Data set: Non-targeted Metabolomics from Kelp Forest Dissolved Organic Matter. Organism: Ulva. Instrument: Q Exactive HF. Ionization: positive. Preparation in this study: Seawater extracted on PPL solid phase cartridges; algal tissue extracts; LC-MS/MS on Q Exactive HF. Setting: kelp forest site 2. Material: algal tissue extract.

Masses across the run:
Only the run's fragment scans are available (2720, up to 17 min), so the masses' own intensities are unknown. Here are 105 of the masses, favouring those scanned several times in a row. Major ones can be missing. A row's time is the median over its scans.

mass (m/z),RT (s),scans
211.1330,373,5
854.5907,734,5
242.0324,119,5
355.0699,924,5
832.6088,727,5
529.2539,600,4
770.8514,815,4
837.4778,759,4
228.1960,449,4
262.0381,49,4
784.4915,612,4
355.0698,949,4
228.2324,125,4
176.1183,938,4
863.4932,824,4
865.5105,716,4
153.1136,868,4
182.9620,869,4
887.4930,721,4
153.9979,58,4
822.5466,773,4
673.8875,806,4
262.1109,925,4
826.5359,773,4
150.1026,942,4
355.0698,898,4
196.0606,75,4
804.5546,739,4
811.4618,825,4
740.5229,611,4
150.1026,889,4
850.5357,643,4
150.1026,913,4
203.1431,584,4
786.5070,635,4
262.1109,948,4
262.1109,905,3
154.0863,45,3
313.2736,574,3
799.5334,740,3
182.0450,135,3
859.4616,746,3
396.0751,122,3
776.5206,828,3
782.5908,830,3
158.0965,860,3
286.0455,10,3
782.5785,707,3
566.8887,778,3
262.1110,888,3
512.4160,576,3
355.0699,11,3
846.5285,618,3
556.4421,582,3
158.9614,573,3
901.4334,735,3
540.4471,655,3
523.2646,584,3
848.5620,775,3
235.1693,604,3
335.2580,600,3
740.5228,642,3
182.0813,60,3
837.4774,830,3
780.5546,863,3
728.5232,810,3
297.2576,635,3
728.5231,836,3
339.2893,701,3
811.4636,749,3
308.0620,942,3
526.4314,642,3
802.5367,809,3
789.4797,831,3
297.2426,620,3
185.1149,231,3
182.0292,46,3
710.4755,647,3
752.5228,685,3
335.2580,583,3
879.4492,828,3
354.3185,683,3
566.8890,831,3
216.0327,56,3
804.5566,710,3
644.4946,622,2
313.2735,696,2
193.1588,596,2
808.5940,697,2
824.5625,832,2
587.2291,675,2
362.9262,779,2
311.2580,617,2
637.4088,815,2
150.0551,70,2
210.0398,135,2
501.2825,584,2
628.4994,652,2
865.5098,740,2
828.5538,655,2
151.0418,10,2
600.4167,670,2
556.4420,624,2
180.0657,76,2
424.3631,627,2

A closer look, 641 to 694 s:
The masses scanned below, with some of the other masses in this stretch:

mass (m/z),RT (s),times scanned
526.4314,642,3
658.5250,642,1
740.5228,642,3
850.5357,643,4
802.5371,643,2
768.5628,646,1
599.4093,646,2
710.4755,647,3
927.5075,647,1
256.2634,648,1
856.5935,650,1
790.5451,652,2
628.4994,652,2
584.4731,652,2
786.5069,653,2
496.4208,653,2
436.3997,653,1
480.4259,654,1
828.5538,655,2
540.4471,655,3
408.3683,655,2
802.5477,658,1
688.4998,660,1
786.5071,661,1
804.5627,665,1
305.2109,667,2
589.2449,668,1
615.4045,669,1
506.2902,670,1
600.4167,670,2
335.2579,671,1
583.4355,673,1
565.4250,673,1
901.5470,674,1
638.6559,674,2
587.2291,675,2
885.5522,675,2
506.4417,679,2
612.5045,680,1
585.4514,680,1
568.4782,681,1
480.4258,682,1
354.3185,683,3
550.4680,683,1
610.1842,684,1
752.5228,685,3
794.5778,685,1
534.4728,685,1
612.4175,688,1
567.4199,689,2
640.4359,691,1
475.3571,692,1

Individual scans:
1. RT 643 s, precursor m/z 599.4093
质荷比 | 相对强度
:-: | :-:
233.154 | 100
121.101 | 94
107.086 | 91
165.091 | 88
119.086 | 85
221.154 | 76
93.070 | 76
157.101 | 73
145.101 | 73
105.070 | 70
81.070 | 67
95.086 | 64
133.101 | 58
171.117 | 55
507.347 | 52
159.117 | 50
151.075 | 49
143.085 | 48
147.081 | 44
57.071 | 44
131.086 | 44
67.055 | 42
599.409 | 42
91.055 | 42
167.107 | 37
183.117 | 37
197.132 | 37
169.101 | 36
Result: Ion formula probably C40H55O4+.
Annotated peaks: 599.409 precursor | 233.154 C15H21O2+ | 221.154 C14H21O2+ | 197.132 C15H17+ | 183.117 C14H15+ | 171.117 C13H15+ | 169.101 C13H13+ | 167.107 C10H15O2+ | 165.091 C10H13O2+ | 159.117 C12H15+ | 157.101 C12H13+ | 151.075 C9H11O2+ | 147.081 C10H11O+ | 145.101 C11H13+ | 143.085 C11H11+ | 133.101 C10H13+ | 131.086 C10H11+ | 121.101 C9H13+ | 119.086 C9H11+ | 107.086 C8H11+ | 105.070 C8H9+ | 95.086 C7H11+ | 93.070 C7H9+ | 91.055 C7H7+ | 81.070 C6H9+ | 67.055 C5H7+ | 57.071 C4H9+

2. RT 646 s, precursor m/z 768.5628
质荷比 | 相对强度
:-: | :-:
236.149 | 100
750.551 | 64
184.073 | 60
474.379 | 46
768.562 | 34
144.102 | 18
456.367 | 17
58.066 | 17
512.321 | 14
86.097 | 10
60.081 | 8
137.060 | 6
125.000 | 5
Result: Fragments with one fitting formula: 144.102 C7H14NO2+, 86.097 C5H12N+, 60.081 C3H10N+.

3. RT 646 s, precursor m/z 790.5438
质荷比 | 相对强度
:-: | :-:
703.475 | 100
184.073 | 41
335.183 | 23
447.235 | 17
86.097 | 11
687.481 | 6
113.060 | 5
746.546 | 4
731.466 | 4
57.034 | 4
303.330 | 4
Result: Fragments with one fitting formula: 113.060 C6H9O2+, 86.097 C5H12N+.

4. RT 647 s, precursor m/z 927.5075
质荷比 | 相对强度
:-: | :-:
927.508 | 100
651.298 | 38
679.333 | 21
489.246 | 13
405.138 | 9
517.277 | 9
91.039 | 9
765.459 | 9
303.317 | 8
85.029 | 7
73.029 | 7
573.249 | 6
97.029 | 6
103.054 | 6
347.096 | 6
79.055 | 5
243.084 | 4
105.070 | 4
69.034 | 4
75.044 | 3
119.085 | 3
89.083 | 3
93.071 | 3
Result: Fragments with one fitting formula: 105.070 C8H9+, 97.029 C5H5O2+, 93.071 C7H9+, 91.039 C3H7O3+, 85.029 C4H5O2+, 79.055 C6H7+, 73.029 C3H5O2+, 69.034 C4H5O+.

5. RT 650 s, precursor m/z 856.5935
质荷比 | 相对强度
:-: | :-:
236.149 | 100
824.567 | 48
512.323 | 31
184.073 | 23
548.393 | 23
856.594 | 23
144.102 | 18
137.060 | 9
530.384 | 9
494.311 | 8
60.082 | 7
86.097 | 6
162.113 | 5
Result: Fragments with one fitting formula: 162.113 C7H16NO3+, 144.102 C7H14NO2+, 86.097 C5H12N+.

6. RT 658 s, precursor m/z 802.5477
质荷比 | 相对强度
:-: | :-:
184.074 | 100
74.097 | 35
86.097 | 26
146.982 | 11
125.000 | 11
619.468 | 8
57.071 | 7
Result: Fragments with one fitting formula: 86.097 C5H12N+, 74.097 C4H12N+.

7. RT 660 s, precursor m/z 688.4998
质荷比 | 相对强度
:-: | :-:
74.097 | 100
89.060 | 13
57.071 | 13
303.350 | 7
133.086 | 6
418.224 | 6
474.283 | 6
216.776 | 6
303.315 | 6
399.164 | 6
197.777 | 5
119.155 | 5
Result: Fragments with one fitting formula: 89.060 C4H9O2+, 74.097 C4H12N+. Tentative formulas, best first: C37H70NO10+, score 0.23.

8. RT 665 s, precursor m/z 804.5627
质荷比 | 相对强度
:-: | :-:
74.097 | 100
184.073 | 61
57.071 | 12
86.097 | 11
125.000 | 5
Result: Fragments with one fitting formula: 86.097 C5H12N+, 74.097 C4H12N+.

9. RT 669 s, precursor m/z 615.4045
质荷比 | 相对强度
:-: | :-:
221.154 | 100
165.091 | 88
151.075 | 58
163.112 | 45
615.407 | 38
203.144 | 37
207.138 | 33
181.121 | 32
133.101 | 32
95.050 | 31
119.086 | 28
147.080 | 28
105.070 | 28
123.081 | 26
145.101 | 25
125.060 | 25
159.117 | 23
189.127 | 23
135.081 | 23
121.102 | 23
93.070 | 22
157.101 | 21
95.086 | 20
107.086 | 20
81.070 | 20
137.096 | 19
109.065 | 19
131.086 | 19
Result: Ion formula probably C40H55O5+. This ion alone may not settle the call.
Annotated peaks: 615.407 precursor | 221.154 C14H21O2+ | 207.138 C13H19O2+ | 203.144 C14H19O+ | 189.127 C13H17O+ | 165.091 C10H13O2+ | 163.112 C11H15O+ | 159.117 C12H15+ | 157.101 C12H13+ | 151.075 C9H11O2+ | 147.080 C10H11O+ | 145.101 C11H13+ | 137.096 C9H13O+ | 135.081 C9H11O+ | 133.101 C10H13+ | 131.086 C10H11+ | 125.060 C7H9O2+ | 123.081 C8H11O+ | 121.102 C9H13+ | 119.086 C9H11+ | 109.065 C7H9O+ | 107.086 C8H11+ | 105.070 C8H9+ | 95.086 C7H11+ | 95.050 C6H7O+ | 93.070 C7H9+ | 81.070 C6H9+

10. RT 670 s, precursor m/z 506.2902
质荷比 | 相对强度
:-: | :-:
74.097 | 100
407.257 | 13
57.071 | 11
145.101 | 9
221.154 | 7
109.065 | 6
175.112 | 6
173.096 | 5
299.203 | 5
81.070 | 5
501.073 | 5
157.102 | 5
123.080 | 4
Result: Fragments with one fitting formula: 109.065 C7H9O+, 74.097 C4H12N+, 57.071 C4H9+.

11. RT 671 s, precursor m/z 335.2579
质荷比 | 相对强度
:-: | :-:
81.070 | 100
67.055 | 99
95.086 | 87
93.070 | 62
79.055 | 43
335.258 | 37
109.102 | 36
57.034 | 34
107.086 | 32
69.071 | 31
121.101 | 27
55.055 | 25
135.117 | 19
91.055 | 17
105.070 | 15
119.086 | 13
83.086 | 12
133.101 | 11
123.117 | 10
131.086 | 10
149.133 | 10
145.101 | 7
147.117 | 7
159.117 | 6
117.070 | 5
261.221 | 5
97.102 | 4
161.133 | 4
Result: Tentatively the lipid MG 18:3 (C21H36O4, [M+H-H2O]+).
Annotated peaks: 335.258 precursor | 161.133 C12H17+ | 159.117 C12H15+ | 149.133 C11H17+ | 147.117 C11H15+ | 145.101 C11H13+ | 135.117 C10H15+ | 133.101 C10H13+ | 131.086 C10H11+ | 123.117 C9H15+ | 121.101 C9H13+ | 119.086 C9H11+ | 117.070 C9H9+ | 109.102 C8H13+ | 107.086 C8H11+ | 105.070 C8H9+ | 97.102 C7H13+ | 95.086 C7H11+ | 93.070 C7H9+ | 91.055 C7H7+ | 83.086 C6H11+ | 81.070 C6H9+ | 79.055 C6H7+ | 69.071 C5H9+ | 67.055 C5H7+ | 57.034 C3H5O+ | 55.055 C4H7+

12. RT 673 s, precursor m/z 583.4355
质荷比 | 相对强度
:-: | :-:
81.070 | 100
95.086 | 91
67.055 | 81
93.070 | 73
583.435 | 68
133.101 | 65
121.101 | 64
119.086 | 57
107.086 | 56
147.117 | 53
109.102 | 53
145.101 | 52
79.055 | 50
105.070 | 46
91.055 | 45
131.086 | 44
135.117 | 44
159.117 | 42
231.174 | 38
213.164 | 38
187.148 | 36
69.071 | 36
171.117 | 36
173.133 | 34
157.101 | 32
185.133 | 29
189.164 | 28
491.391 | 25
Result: Ion formula probably C37H59O5+.
Annotated peaks: 583.435 precursor | 491.391 C34H51O2+ (loss of C3H8O3) | 231.174 C16H23O+ | 213.164 C16H21+ | 189.164 C14H21+ | 187.148 C14H19+ | 185.133 C14H17+ | 173.133 C13H17+ | 171.117 C13H15+ | 159.117 C12H15+ | 157.101 C12H13+ | 147.117 C11H15+ | 145.101 C11H13+ | 135.117 C10H15+ | 133.101 C10H13+ | 131.086 C10H11+ | 121.101 C9H13+ | 119.086 C9H11+ | 109.102 C8H13+ | 107.086 C8H11+ | 105.070 C8H9+ | 95.086 C7H11+ | 93.070 C7H9+ | 91.055 C7H7+ | 81.070 C6H9+ | 79.055 C6H7+ | 69.071 C5H9+ | 67.055 C5H7+

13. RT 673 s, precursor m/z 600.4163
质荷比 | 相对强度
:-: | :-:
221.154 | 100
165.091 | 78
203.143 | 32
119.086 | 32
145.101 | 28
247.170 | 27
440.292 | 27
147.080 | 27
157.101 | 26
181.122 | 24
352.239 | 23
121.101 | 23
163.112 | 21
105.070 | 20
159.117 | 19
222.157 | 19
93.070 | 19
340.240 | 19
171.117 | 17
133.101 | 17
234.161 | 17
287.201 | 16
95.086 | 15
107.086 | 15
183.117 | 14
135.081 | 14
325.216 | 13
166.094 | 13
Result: Fragments with one fitting formula: 159.117 C12H15+, 157.101 C12H13+, 145.101 C11H13+, 135.081 C9H11O+, 133.101 C10H13+, 121.101 C9H13+, 119.086 C9H11+, 107.086 C8H11+, 105.070 C8H9+, 95.086 C7H11+, 93.070 C7H9+.

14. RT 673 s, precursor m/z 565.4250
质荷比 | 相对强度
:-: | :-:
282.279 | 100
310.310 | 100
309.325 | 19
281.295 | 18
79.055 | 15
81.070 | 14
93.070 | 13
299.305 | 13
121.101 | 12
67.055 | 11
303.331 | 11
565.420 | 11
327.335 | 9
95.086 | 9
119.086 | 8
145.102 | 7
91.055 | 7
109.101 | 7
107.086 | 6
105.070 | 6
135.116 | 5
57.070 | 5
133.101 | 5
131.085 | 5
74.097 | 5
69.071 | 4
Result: Ion formula probably C37H57O4+. This ion alone may not settle the call. Some main peaks are unassigned, so the spectrum may be mixed.

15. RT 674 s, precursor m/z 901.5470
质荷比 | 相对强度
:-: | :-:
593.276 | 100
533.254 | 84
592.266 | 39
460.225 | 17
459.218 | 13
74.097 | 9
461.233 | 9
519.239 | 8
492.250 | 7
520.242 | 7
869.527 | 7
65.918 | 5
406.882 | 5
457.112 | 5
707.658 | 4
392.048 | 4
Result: Ion C55H73N4O7+, likely [M+H]+ of C55H72N4O7; structure open.
Annotated peaks: 593.276 C35H37N4O5+ | 519.239 C31H35O7+ | 492.250 C28H34N3O5+ | 460.225 C27H30N3O4+ | 459.218 C29H31O5+ | 74.097 C4H12N+

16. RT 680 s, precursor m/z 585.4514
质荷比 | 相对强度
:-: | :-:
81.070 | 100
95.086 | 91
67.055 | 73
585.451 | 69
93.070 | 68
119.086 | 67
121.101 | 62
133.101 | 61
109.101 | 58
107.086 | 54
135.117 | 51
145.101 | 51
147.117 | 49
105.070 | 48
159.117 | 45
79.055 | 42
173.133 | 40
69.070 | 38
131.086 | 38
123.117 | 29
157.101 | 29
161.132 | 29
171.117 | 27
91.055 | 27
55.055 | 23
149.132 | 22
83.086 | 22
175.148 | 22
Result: Ion formula probably C37H61O5+.
Annotated peaks: 585.451 precursor | 175.148 C13H19+ | 173.133 C13H17+ | 171.117 C13H15+ | 161.132 C12H17+ | 159.117 C12H15+ | 157.101 C12H13+ | 149.132 C11H17+ | 147.117 C11H15+ | 145.101 C11H13+ | 135.117 C10H15+ | 133.101 C10H13+ | 131.086 C10H11+ | 123.117 C9H15+ | 121.101 C9H13+ | 119.086 C9H11+ | 109.101 C8H13+ | 107.086 C8H11+ | 105.070 C8H9+ | 95.086 C7H11+ | 93.070 C7H9+ | 91.055 C7H7+ | 83.086 C6H11+ | 81.070 C6H9+ | 79.055 C6H7+ | 69.070 C5H9+ | 67.055 C5H7+ | 55.055 C4H7+

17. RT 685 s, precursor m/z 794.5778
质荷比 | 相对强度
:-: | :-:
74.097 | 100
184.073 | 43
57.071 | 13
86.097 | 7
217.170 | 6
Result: Fragments with one fitting formula: 86.097 C5H12N+, 74.097 C4H12N+.

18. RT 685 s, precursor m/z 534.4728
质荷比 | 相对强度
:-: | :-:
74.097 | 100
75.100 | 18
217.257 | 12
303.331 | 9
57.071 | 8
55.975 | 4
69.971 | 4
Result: Ion formula probably C30H64NO6+. This ion alone may not settle the call.
Annotated peaks: 74.097 C4H12N+ | 57.071 C4H9+

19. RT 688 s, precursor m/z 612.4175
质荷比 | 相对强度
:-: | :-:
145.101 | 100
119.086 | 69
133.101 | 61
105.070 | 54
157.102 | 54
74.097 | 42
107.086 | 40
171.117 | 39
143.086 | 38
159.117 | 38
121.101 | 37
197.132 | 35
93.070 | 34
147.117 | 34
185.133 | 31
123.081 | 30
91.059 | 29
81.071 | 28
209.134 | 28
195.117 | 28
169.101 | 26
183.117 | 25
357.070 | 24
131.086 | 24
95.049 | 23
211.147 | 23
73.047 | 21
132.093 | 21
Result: Fragments with one fitting formula: 169.101 C13H13+, 157.102 C12H13+, 147.117 C11H15+, 145.101 C11H13+, 143.086 C11H11+, 133.101 C10H13+, 131.086 C10H11+, 123.081 C8H11O+, 121.101 C9H13+, 119.086 C9H11+, 107.086 C8H11+, 105.070 C8H9+, 95.049 C6H7O+, 93.070 C7H9+, 74.097 C4H12N+.

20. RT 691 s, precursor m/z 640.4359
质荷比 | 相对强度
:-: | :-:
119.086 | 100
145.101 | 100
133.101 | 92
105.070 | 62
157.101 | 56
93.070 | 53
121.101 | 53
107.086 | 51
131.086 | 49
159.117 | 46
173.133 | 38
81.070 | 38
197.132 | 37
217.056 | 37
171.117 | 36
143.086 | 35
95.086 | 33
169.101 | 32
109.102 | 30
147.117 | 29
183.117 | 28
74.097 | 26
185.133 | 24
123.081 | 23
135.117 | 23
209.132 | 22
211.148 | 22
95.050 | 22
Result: Ion formula probably C42H58NO4+.
Annotated peaks: 211.148 C16H19+ | 209.132 C16H17+ | 197.132 C15H17+ | 185.133 C14H17+ | 183.117 C14H15+ | 173.133 C13H17+ | 171.117 C13H15+ | 169.101 C13H13+ | 159.117 C12H15+ | 157.101 C12H13+ | 147.117 C11H15+ | 145.101 C11H13+ | 143.086 C11H11+ | 135.117 C10H15+ | 133.101 C10H13+ | 131.086 C10H11+ | 123.081 C8H11O+ | 121.101 C9H13+ | 119.086 C9H11+ | 109.102 C8H13+ | 107.086 C8H11+ | 105.070 C8H9+ | 95.086 C7H11+ | 95.050 C6H7O+ | 93.070 C7H9+ | 81.070 C6H9+

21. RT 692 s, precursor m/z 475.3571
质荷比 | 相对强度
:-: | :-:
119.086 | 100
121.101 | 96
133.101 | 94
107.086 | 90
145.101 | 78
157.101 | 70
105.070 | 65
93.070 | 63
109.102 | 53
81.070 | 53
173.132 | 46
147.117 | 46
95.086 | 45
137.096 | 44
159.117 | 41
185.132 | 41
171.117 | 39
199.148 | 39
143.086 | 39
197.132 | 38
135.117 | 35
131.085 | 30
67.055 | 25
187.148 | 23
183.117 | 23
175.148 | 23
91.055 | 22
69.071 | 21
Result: Fragments with one fitting formula: 157.101 C12H13+, 145.101 C11H13+, 143.086 C11H11+, 135.117 C10H15+, 133.101 C10H13+, 121.101 C9H13+, 119.086 C9H11+, 109.102 C8H13+, 107.086 C8H11+, 105.070 C8H9+, 95.086 C7H11+, 93.070 C7H9+, 91.055 C7H7+, 81.070 C6H9+, 69.071 C5H9+, 67.055 C5H7+.

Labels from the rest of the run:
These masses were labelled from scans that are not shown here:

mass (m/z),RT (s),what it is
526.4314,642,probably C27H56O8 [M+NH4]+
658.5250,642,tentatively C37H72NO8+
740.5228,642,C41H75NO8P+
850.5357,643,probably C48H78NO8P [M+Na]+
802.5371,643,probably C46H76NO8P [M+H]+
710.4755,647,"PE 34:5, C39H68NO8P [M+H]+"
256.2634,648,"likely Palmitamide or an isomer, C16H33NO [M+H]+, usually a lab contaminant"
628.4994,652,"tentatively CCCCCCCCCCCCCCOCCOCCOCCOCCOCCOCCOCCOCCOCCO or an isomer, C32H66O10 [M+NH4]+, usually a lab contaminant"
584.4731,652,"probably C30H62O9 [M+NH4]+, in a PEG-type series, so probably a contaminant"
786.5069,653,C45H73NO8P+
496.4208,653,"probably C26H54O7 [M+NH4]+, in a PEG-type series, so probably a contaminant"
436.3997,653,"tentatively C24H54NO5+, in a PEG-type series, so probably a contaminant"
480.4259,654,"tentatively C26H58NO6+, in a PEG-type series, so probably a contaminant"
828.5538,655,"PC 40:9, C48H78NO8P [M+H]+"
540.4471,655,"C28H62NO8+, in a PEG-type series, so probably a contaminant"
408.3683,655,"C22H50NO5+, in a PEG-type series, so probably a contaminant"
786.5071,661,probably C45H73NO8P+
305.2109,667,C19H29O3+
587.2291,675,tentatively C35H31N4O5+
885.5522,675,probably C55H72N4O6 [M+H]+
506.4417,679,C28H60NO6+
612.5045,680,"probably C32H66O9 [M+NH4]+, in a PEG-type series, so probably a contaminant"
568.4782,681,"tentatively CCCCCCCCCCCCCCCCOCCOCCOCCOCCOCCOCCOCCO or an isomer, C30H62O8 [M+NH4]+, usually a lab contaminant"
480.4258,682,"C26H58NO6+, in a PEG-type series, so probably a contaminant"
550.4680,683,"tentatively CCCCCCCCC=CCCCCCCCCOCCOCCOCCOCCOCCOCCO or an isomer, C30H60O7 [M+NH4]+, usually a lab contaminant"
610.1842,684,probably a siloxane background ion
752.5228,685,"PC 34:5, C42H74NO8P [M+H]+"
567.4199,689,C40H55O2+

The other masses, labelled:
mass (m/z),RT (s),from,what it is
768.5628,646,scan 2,unknown
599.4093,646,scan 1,tentatively C40H55O4+
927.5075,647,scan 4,unknown
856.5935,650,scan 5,unknown
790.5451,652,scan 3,unknown
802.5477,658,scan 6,unknown
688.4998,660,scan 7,unknown
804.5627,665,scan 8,unknown
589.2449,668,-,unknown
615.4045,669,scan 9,tentatively C40H55O5+
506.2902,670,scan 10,unknown
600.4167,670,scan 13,unknown
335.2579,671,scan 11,"tentatively MG 18:3, C21H36O4 [M+H-H2O]+"
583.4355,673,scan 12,tentatively C37H59O5+
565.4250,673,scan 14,tentatively C37H57O4+ (the spectrum may be mixed)
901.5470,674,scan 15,probably C55H72N4O7 [M+H]+
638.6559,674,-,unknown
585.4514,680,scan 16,tentatively C37H61O5+
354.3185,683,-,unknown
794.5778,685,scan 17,unknown
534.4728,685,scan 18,tentatively C30H64NO6+
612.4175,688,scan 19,unknown
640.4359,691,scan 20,tentatively C42H58NO4+
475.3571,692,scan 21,unknown